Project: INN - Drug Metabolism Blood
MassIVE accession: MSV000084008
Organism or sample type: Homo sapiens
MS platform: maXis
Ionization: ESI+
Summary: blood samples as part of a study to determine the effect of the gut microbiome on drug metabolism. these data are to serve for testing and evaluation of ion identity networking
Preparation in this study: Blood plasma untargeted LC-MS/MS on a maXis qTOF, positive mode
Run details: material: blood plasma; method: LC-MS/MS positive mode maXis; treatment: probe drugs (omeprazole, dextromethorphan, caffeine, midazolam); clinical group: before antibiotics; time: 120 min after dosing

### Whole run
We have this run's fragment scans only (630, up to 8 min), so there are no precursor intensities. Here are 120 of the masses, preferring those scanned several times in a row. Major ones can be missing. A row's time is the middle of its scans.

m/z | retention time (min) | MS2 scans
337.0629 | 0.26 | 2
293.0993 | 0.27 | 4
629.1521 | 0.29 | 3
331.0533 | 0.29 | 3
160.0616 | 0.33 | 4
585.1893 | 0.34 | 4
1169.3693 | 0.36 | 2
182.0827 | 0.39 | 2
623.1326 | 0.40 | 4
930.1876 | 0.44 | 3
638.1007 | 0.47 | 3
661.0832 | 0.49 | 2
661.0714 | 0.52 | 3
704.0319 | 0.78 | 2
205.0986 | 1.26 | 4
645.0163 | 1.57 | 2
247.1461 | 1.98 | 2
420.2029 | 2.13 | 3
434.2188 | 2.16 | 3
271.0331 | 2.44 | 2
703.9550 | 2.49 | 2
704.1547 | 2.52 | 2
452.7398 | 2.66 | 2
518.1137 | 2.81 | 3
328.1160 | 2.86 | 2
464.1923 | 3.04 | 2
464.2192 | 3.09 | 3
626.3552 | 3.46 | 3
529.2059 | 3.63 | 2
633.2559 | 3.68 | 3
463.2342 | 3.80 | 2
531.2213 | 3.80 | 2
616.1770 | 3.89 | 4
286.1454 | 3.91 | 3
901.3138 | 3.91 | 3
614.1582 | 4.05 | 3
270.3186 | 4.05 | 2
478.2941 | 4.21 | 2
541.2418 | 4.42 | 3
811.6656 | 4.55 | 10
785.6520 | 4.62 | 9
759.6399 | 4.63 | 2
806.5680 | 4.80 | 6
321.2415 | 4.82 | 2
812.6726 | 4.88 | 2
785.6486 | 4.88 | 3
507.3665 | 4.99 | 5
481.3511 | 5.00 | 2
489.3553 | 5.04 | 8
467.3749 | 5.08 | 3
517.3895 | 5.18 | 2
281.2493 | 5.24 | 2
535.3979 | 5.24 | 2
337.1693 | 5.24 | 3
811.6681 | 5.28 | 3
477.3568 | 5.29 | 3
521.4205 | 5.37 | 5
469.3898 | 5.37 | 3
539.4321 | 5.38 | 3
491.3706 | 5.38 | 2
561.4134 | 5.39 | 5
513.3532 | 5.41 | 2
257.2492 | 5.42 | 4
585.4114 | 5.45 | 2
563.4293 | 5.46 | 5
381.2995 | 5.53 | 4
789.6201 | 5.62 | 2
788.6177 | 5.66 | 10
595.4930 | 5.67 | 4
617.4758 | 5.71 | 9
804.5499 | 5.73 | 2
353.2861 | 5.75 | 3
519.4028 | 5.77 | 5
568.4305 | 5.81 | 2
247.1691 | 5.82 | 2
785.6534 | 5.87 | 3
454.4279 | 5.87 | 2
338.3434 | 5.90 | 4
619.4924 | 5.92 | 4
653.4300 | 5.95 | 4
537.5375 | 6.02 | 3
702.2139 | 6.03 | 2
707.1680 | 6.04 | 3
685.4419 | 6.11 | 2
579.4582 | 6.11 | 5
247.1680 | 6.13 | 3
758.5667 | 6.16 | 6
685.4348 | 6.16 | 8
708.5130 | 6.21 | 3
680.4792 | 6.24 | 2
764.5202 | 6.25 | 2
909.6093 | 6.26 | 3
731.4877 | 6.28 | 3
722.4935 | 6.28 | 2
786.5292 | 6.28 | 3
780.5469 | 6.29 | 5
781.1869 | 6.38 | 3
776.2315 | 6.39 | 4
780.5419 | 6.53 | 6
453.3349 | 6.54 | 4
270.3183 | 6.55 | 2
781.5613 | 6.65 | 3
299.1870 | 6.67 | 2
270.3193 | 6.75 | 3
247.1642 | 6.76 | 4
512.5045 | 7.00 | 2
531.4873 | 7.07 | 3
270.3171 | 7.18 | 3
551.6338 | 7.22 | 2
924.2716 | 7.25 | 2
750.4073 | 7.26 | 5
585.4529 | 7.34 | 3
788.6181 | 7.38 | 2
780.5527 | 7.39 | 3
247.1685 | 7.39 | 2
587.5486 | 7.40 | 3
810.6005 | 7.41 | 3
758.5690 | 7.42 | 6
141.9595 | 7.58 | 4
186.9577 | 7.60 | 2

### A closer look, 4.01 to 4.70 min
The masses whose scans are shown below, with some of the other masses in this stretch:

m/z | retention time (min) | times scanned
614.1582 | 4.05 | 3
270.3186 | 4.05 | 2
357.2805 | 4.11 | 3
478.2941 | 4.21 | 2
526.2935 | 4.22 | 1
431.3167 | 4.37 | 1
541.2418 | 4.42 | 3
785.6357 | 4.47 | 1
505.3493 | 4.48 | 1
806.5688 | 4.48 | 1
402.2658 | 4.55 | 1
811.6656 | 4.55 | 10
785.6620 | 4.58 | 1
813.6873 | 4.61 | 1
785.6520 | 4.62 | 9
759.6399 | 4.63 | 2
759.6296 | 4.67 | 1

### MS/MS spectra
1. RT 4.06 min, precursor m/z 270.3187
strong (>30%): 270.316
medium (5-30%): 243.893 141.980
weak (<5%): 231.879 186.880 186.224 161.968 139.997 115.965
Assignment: Ion formula probably C18H40N+. A better scan would help confirm this.

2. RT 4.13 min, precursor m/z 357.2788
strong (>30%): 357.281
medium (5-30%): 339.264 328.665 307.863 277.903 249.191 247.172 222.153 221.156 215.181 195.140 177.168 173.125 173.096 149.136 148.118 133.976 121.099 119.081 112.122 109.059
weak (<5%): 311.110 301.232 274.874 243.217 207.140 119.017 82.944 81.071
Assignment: Ion formula probably C24H37O2+.

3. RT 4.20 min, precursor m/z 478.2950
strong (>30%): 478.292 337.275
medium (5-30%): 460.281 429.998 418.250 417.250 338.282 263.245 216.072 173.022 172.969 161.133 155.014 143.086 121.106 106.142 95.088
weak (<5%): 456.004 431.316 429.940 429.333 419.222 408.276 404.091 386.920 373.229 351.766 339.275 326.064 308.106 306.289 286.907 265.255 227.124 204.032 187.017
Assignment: Fragments are those of a lysophosphatidylethanolamine. Mass fits LPE 18:2, C23H44NO7P, as [M+H]+.
Assigned peaks:
- 143.086 C11H11+
- 161.133 C12H17+
- 265.255 C18H33O+
- 337.275 C21H37O3+
- 338.282 C17H41NO3P+
- 460.281 C23H43NO6P+ (loss of H2O)
- 478.292 precursor

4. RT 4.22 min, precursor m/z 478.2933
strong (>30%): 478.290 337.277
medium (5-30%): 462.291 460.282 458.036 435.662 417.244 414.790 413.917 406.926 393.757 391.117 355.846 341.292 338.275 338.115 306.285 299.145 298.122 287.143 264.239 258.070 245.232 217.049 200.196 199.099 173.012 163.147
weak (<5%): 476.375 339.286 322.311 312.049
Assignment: [M+H]+ of LPE 18:2, C23H44NO7P (rule-based lipid annotation). Double-bond position and branching are not determined.
Assigned peaks:
- 163.147 C12H19+
- 287.143 C14H24O4P+
- 322.311 C21H40NO+
- 337.277 C21H37O3+
- 339.286 C21H39O3+
- 417.244 C21H38O6P+ (loss of C2H7NO)
- 460.282 C23H43NO6P+ (loss of H2O)
- 478.290 precursor

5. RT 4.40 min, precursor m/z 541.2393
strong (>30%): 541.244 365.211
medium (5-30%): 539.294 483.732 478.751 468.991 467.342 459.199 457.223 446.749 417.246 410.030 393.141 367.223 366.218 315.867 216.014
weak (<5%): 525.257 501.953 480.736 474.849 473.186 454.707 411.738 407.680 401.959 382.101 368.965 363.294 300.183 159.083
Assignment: Ion formula probably C28H38NaO9+.

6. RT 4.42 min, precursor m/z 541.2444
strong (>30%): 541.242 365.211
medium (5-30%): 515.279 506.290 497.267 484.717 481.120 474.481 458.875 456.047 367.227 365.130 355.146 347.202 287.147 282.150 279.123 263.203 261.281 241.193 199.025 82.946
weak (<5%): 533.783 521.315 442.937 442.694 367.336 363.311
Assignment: Ion formula probably C28H38NaO9+. A better scan would help confirm this. Confidence 0.79.
Assigned peaks:
- 199.025 C8H7O6+
- 263.203 C17H27O2+
- 541.242 precursor

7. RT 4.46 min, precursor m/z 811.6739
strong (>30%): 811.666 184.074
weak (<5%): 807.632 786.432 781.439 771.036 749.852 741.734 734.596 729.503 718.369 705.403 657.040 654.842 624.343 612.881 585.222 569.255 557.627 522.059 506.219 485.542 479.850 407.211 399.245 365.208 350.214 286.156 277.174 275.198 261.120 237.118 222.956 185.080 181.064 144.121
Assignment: SM 42:3;O2, C47H91N2O6P, [M+H]+; sphingomyelin by its class-specific fragments.

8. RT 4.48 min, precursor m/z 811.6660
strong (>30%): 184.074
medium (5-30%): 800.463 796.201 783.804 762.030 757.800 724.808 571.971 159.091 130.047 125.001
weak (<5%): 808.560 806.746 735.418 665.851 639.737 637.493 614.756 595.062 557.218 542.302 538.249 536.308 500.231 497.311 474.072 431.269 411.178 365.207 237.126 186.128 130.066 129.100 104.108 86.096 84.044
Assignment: Level 3: SM 42:3;O2 | C47H91N2O6P | [M+H]+.
Assigned peaks:
- 86.096 C5H12N+
- 104.108 C5H14NO+
- 125.001 C2H6O4P+
- 159.091 C10H11N2+

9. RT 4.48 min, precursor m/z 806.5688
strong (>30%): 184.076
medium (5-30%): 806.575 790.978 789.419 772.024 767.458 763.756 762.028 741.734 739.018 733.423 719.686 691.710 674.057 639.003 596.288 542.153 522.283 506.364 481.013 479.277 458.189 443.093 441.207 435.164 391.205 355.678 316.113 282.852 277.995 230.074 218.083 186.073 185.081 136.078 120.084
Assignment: [M+H]+ of PC 38:6, C46H80NO8P (rule-based lipid annotation).
Assigned peaks:
- 184.076 C12H10NO+
- 218.083 C12H12NO3+
- 458.189 C21H33NO8P+
- 479.277 C23H44O8P+
- 806.575 precursor

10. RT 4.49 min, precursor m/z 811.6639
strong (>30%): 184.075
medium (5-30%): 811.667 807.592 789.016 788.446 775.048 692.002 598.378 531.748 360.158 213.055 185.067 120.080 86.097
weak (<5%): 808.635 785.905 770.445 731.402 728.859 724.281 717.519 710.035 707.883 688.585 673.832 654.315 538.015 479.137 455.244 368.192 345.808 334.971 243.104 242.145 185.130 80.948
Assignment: Ion formula probably C47H92N2O6P+. Confidence 0.58.
Assigned peaks:
- 86.097 C5H12N+
- 120.080 C8H10N+
- 185.067 C4H14N2O4P+
- 213.055 C13H9O3+
- 811.667 precursor

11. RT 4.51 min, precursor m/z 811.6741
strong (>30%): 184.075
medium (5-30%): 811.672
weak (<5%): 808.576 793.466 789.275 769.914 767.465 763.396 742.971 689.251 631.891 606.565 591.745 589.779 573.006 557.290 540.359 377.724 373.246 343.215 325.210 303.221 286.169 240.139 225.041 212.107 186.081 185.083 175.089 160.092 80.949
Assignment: SM 42:3;O2, C47H91N2O6P, [M+H]+; sphingomyelin by its class-specific fragments.

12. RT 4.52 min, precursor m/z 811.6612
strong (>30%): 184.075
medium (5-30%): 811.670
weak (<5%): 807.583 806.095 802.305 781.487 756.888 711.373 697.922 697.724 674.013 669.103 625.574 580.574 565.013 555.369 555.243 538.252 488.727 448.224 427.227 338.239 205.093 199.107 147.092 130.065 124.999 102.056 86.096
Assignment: Ion formula probably C47H92N2O6P+. Confidence 0.60.

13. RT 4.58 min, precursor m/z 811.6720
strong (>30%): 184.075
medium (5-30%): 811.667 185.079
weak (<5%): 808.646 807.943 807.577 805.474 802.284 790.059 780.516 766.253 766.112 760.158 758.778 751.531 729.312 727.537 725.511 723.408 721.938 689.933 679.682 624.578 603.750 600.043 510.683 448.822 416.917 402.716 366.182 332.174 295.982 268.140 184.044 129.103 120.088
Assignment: Fragments are those of a sphingomyelin. Mass fits SM 42:3;O2, C47H91N2O6P, as [M+H]+.

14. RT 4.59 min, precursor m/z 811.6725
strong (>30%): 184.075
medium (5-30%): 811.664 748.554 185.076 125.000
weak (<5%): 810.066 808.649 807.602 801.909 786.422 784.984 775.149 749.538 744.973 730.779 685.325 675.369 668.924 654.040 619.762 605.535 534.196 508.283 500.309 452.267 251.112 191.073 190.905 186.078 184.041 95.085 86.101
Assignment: Lipid: SM 42:3;O2 (C47H91N2O6P, [M+H]+).
Assigned peaks:
- 125.000 C2H6O4P+
- 811.664 precursor

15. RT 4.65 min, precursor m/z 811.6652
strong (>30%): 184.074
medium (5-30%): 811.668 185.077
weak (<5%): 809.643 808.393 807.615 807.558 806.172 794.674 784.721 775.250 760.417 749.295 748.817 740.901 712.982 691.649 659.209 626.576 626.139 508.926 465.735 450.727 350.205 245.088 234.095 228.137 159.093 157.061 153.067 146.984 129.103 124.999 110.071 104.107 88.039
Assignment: Likely formula C47H91N2O6P ([M+H]+, ion C47H92N2O6P+). Confidence 0.93.
Assigned peaks:
- 104.107 C5H14NO+
- 811.668 precursor

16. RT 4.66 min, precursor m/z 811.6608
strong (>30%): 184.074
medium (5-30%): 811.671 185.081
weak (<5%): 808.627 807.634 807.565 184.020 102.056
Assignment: Likely formula C47H91N2O6P ([M+H]+, ion C47H92N2O6P+). A better scan would help confirm this. Confidence 0.86.

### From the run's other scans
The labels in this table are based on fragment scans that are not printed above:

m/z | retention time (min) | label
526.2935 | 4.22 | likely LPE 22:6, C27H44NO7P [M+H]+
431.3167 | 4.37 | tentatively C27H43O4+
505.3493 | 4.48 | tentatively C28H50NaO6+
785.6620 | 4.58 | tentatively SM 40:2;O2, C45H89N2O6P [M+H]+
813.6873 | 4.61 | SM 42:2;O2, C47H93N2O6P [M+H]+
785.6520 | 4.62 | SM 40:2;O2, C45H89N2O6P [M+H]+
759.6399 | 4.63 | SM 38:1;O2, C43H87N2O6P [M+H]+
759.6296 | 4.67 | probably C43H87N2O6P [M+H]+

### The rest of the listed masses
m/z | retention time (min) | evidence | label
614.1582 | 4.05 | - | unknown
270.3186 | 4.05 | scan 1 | tentatively C18H40N+
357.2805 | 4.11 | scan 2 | tentatively C24H37O2+
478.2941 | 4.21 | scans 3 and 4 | LPE 18:2, C23H44NO7P [M+H]+
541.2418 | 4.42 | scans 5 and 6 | tentatively C28H38NaO9+
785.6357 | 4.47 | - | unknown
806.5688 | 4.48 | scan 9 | PC 38:6, C46H80NO8P [M+H]+
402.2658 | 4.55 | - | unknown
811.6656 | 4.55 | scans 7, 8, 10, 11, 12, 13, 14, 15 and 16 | SM 42:3;O2, C47H91N2O6P [M+H]+